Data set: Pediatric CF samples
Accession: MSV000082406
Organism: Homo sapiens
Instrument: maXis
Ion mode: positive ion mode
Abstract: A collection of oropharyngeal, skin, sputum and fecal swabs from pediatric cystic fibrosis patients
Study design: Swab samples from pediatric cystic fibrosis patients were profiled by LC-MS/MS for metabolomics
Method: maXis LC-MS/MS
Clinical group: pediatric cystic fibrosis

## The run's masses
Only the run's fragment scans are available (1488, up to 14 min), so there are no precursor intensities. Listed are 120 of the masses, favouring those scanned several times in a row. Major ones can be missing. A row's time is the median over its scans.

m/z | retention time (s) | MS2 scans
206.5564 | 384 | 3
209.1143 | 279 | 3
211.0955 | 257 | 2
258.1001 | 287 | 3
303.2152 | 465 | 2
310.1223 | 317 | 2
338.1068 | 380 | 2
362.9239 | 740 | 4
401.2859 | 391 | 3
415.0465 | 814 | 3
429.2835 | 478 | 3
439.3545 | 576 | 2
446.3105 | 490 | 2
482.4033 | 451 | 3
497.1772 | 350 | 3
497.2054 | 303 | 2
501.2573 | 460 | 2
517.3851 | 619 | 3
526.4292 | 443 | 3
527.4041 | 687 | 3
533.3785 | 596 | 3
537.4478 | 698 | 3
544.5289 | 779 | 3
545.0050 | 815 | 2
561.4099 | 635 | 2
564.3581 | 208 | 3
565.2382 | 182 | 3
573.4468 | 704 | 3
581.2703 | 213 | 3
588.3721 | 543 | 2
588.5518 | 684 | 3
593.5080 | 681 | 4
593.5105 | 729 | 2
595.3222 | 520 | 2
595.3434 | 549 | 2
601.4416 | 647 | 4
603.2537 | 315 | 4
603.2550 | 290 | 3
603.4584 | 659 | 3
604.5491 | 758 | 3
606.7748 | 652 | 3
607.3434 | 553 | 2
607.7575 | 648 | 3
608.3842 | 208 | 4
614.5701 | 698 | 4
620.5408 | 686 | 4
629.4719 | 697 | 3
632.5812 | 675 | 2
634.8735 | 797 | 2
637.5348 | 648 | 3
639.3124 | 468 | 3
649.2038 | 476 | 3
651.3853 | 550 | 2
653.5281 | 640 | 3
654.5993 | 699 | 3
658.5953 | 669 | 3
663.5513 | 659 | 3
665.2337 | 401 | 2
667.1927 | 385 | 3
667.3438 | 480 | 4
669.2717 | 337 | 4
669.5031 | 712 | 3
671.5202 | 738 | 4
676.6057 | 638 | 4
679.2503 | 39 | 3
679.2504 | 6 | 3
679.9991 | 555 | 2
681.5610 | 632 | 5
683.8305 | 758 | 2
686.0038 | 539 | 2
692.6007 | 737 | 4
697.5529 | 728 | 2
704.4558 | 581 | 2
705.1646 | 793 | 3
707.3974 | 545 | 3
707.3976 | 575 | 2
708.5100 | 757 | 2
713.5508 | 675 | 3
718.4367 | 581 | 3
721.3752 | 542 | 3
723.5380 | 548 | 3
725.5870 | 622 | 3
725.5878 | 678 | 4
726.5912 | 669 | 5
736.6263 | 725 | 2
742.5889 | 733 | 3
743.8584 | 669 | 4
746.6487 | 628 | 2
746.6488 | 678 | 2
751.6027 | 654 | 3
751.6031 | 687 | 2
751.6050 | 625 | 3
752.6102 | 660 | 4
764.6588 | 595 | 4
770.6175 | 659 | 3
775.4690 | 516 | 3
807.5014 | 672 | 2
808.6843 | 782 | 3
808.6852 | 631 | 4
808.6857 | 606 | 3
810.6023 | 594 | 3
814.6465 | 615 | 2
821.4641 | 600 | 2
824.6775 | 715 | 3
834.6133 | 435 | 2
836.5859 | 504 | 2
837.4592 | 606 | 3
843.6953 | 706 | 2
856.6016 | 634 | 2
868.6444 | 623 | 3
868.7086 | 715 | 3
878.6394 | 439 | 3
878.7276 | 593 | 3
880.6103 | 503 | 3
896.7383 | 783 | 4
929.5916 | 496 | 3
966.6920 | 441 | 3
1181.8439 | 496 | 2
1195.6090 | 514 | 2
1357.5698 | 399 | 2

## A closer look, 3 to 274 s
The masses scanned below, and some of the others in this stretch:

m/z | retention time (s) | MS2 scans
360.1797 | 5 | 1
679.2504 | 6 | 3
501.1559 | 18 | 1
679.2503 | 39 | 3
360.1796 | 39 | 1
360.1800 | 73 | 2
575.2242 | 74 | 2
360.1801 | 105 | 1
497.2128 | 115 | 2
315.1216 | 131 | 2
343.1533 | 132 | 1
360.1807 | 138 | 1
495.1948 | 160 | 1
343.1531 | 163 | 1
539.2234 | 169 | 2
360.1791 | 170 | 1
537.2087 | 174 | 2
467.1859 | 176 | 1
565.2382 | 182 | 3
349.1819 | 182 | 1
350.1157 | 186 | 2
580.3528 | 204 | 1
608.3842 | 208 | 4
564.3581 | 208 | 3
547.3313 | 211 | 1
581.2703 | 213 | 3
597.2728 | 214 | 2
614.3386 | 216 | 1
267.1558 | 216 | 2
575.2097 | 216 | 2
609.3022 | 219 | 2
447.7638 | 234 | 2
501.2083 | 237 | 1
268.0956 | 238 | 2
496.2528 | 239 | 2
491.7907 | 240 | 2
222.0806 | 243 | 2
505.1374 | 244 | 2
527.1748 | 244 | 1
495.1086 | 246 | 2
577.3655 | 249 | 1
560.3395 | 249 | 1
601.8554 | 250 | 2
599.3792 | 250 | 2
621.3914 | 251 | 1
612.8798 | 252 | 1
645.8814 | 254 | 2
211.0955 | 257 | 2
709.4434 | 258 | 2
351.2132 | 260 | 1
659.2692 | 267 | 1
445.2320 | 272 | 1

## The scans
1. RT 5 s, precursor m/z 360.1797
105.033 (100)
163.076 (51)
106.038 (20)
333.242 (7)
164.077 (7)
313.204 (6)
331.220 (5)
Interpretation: Best ion formula, uncertain: C20H26NO5+. This scan alone may not settle the call.
Fragment ions: 105.033 C7H5O+

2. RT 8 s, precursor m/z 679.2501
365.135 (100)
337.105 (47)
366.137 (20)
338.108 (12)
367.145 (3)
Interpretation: Candidate ion formulas, none certain: C38H40NaO10+ 0.08.

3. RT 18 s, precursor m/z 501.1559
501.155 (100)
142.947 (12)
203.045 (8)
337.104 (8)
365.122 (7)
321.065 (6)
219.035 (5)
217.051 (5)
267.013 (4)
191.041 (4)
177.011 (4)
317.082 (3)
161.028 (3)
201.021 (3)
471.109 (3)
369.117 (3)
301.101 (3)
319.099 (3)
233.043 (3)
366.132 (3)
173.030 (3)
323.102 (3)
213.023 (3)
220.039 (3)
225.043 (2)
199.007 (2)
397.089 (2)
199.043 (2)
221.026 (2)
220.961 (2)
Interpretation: Best ion formula, uncertain: C20H30NaO13+. This scan alone may not settle the call.

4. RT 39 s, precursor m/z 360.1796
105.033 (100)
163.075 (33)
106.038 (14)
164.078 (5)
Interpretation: Best ion formula, uncertain: C20H26NO5+.
Fragment ions: 163.075 C10H11O2+; 105.033 C7H5O+
Structure candidates for C20H22O5 [M+NH4]+, most likely first: 0.29 Di(propylene glycol) dibenzoate, CC(COCC(C)OC(=O)c1ccccc1)OC(=O)c1ccccc1; 0.19 2-(2-benzoyloxypropoxy)propyl benzoate, CC(COC(=O)c1ccccc1)OCC(C)OC(=O)c1ccccc1; 0.06 2-(1-benzoyloxypropan-2-yloxy)propyl benzoate, CC(COC(=O)c1ccccc1)OC(C)COC(=O)c1ccccc1; 0.04 3-(3-benzoyloxypropoxy)propyl benzoate, O=C(OCCCOCCCOC(=O)c1ccccc1)c1ccccc1; 0.42 none of these

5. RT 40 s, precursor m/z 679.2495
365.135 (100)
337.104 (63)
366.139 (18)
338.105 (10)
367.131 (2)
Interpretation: Candidate ion formulas, none certain: C33H44O13P+ 0.35; C38H40NaO10+ 0.19.

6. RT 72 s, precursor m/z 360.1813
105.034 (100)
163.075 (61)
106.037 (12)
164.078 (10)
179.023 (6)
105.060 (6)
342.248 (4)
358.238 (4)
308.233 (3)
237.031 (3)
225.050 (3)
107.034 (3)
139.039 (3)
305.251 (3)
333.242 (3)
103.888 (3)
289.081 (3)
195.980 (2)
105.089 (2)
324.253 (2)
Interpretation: Composition C20H26NO5+; not identified further. This scan alone may not settle the call.
Fragment ions: 163.075 C10H11O2+; 105.034 C7H5O+

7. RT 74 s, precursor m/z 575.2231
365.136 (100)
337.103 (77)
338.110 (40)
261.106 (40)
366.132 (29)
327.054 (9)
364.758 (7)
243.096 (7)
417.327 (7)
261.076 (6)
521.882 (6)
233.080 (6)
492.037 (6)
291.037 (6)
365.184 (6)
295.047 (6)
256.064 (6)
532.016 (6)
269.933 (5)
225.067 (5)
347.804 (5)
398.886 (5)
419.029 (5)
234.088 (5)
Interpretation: Likely formula C31H36O9 ([M+Na]+, ion C31H36NaO9+).
Fragment ions: 366.132 C18H22O8+•; 338.110 C18H19NaO5+•; 337.103 C18H18NaO5+; 233.080 C13H13O4+

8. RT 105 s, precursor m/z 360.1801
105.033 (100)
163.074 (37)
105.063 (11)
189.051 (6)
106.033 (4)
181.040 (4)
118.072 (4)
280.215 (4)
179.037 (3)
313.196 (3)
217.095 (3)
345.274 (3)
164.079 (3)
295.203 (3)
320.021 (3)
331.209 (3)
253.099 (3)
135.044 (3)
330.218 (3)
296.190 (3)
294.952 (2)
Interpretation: Best ion formula, uncertain: C20H26NO5+.
Fragment ions: 163.074 C10H11O2+; 105.033 C7H5O+

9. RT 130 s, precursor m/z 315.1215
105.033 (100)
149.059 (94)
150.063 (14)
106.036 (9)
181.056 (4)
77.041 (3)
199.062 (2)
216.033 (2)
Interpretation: Tentatively Diethylene glycol dibenzoate, O=C(OCCOCCOC(=O)c1ccccc1)c1ccccc1 (C18H18O5, [M+H]+). This scan alone may not settle the call.
Fragment ions: 149.059 C9H9O2+; 105.033 C7H5O+
Structure candidates for C18H18O5 [M+H]+, most likely first: 0.68 Diethylene glycol dibenzoate, O=C(OCCOCCOC(=O)c1ccccc1)c1ccccc1; 0.32 none of these

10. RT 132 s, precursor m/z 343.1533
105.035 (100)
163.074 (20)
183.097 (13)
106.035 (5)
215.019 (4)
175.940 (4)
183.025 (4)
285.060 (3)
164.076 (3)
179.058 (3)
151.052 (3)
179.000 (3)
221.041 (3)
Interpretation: Composition C20H23O5+; not identified further. This scan alone may not settle the call.

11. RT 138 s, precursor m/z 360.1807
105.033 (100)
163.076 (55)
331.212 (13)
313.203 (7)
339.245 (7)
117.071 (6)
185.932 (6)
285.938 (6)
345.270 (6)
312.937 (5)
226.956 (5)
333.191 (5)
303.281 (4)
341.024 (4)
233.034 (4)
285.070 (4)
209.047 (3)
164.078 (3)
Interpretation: Composition C20H26NO5+; not identified further. This scan alone may not settle the call.
Fragment ions: 163.076 C10H11O2+; 105.033 C7H5O+

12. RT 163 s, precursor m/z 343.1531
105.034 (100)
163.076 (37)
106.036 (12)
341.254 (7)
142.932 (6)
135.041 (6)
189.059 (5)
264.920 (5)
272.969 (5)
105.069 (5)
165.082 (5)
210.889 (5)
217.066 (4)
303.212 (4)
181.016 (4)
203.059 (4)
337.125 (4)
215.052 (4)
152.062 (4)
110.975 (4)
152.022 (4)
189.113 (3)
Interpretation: Likely Di(propylene glycol) dibenzoate, CC(COCC(C)OC(=O)c1ccccc1)OC(=O)c1ccccc1 or a close isomer (C20H22O5, [M+H]+). Class: Benzene and substituted derivatives.
Fragment ions: 163.076 C10H11O2+; 105.069 C8H9+; 105.034 C7H5O+
Structure candidates for C20H22O5 [M+H]+, most likely first: 0.29 Di(propylene glycol) dibenzoate, CC(COCC(C)OC(=O)c1ccccc1)OC(=O)c1ccccc1; 0.15 2-(2-benzoyloxypropoxy)propyl benzoate, CC(COC(=O)c1ccccc1)OCC(C)OC(=O)c1ccccc1; 0.11 3-(3-benzoyloxypropoxy)propyl benzoate, O=C(OCCCOCCCOC(=O)c1ccccc1)c1ccccc1; 0.06 2-(1-benzoyloxypropan-2-yloxy)propyl benzoate, CC(COC(=O)c1ccccc1)OC(C)COC(=O)c1ccccc1; 0.39 none of these

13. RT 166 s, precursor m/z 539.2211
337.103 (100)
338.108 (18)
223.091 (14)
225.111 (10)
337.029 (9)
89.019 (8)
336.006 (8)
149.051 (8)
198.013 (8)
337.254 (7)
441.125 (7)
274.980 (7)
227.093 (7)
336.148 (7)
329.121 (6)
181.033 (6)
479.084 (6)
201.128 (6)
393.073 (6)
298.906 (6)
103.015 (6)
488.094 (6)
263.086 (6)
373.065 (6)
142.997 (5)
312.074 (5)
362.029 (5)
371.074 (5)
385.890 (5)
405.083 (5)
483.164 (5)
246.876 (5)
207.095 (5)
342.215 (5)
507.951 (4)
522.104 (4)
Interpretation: Best ion formula, uncertain: C28H36NaO9+. This scan alone may not settle the call.
Fragment ions: 337.103 C18H18NaO5+; 263.086 C21H11+; 225.111 C12H17O4+; 201.128 C14H17O+; 181.033 C5H9O7+; 142.997 C5H3O5+; 103.015 C5H4NaO+

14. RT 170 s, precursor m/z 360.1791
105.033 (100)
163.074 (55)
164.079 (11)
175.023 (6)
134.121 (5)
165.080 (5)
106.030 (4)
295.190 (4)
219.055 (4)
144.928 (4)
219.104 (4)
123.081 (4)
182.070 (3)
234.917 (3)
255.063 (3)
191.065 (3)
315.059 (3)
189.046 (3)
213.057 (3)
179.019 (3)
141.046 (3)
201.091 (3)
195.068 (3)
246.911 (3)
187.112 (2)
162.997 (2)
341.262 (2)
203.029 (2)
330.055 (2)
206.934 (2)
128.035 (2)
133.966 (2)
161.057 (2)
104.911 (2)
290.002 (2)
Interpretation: Composition C20H26NO5+; not identified further. This scan alone may not settle the call.
Fragment ions: 163.074 C10H11O2+; 105.033 C7H5O+

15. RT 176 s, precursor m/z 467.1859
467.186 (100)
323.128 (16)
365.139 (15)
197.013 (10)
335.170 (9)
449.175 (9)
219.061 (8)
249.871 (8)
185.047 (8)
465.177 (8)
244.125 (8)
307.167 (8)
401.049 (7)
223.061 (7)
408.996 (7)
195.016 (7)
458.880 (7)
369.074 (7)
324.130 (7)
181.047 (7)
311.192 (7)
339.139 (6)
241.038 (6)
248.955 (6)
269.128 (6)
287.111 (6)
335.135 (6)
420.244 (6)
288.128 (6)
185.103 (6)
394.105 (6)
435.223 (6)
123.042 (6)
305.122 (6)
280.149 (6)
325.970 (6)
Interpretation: Best ion formula, uncertain: C21H32NaO10+. This scan alone may not settle the call.

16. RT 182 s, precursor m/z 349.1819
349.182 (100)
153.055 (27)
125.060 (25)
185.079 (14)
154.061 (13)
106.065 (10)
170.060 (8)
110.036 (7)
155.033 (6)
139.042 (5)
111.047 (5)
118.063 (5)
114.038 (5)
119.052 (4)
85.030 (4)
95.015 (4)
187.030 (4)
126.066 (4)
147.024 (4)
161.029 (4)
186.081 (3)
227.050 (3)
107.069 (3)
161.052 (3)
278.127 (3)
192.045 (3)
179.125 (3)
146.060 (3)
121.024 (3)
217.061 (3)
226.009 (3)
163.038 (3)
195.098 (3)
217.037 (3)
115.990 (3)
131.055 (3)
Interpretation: Best ion formula, uncertain: C14H30NaO8+. Another ion of the same compound would help confirm this.

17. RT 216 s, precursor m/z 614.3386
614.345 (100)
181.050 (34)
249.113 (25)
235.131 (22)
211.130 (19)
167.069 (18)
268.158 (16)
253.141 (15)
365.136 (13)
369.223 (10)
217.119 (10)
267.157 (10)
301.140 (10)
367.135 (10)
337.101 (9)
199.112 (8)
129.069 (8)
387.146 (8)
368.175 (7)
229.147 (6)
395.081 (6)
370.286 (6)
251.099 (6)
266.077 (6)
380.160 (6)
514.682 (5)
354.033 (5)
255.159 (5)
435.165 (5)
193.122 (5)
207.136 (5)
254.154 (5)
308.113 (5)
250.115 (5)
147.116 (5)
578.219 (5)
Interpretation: Low-mass fragments fit 147.116 C11H15+, 129.069 C10H9+.

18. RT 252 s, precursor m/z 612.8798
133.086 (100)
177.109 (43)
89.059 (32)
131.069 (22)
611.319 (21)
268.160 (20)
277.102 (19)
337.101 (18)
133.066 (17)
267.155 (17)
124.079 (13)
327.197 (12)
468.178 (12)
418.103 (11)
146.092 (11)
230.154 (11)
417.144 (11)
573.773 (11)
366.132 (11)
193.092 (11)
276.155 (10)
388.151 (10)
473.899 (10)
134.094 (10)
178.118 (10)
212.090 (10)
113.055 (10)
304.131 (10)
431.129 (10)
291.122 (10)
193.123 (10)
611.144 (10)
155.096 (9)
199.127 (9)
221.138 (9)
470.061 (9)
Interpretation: Low-mass fragments fit 133.086 C6H13O3+, 89.059 C4H9O2+. Commonly read as 133.086 (polyethylene glycol unit), 89.059 (polyethylene glycol unit), though other structures fit.

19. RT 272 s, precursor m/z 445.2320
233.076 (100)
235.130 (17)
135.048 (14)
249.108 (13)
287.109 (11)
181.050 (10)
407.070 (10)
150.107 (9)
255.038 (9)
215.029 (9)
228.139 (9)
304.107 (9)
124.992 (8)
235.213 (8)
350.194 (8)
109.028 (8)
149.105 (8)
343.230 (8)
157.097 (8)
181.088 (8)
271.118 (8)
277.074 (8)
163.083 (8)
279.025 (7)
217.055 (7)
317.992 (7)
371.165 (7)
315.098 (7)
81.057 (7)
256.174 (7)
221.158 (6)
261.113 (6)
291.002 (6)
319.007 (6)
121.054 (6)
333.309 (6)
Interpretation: Best ion formula, uncertain: C24H33N2O6+.
Fragment ions: 350.194 C19H28NO5+ (C5H5NO lost); 271.118 C13H19O6+; 261.113 C15H17O4+; 249.108 C9H17N2O6+; 233.076 C8H13N2O6+; 215.029 C7H7N2O6+; 181.050 C9H9O4+; 157.097 C7H13N2O2+; 109.028 C6H5O2+

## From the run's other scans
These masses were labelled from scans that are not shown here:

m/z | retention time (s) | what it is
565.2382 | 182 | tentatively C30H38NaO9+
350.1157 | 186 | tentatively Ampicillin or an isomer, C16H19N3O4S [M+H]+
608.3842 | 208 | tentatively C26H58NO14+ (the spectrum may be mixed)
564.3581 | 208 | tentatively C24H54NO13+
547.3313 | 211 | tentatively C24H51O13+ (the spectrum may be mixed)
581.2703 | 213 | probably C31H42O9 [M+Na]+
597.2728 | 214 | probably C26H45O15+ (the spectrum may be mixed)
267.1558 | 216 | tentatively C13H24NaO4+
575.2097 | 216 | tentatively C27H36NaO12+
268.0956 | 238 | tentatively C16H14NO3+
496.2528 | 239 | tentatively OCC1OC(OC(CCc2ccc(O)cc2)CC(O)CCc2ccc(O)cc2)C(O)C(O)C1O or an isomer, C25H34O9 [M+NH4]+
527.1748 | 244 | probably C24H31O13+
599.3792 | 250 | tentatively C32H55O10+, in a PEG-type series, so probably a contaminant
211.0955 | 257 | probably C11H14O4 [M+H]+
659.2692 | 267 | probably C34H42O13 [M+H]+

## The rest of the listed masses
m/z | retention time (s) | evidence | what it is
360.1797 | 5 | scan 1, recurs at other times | tentatively C20H26NO5+ (perhaps background, or a peak's tail)
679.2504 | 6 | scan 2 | unlabelled
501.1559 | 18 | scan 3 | tentatively C20H30NaO13+
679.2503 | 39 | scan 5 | unlabelled
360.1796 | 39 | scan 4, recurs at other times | tentatively C20H26NO5+ (perhaps background, or a peak's tail)
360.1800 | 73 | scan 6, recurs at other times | probably C20H26NO5+ (perhaps background, or a peak's tail)
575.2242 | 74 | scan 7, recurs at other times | probably C31H36O9 [M+Na]+ (perhaps background, or a peak's tail)
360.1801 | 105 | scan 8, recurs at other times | tentatively C20H26NO5+ (perhaps background, or a peak's tail)
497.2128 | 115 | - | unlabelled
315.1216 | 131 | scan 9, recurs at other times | tentatively Diethylene glycol dibenzoate, C18H18O5 [M+H]+, usually a lab contaminant (perhaps background, or a peak's tail)
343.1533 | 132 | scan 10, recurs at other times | probably C20H23O5+ (perhaps background, or a peak's tail)
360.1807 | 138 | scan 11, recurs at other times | probably C20H26NO5+ (perhaps background, or a peak's tail)
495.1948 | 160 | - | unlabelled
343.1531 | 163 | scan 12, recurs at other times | likely Di(propylene glycol) dibenzoate or an isomer, C20H22O5 [M+H]+, usually a lab contaminant (perhaps background, or a peak's tail)
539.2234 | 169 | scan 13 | tentatively C28H36NaO9+
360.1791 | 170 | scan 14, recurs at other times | probably C20H26NO5+ (perhaps background, or a peak's tail)
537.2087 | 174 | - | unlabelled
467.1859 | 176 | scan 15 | tentatively C21H32NaO10+
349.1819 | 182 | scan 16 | tentatively C14H30NaO8+
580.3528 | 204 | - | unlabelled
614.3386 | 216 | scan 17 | unlabelled
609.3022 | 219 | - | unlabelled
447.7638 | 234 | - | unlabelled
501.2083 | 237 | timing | probably [M+Na]+ of the molecule that gives 496.2528 (C25H34O9)
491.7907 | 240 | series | probably a PEG-type polymer or detergent, one of a series 44.026 Da apart in neutral mass
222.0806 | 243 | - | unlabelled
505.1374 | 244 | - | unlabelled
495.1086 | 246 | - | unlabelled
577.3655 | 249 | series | probably a PEG-type polymer or detergent, one of a series 44.026 Da apart in neutral mass
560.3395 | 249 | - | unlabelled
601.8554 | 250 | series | probably a PEG-type polymer or detergent, one of a series 44.026 Da apart in neutral mass
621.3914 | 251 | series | probably a PEG-type polymer or detergent, one of a series 44.026 Da apart in neutral mass
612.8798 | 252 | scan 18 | unlabelled
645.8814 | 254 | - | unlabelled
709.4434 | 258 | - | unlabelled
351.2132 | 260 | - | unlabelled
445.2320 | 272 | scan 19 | tentatively C24H33N2O6+

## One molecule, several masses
- At 239 s, 2 masses probably come from one molecule, tentatively OCC1OC(OC(CCc2ccc(O)cc2)CC(O)CCc2ccc(O)cc2)C(O)C(O)C1O or an isomer (C25H34O9): 496.2528 [M+NH4]+ and 501.2083 [M+Na]+.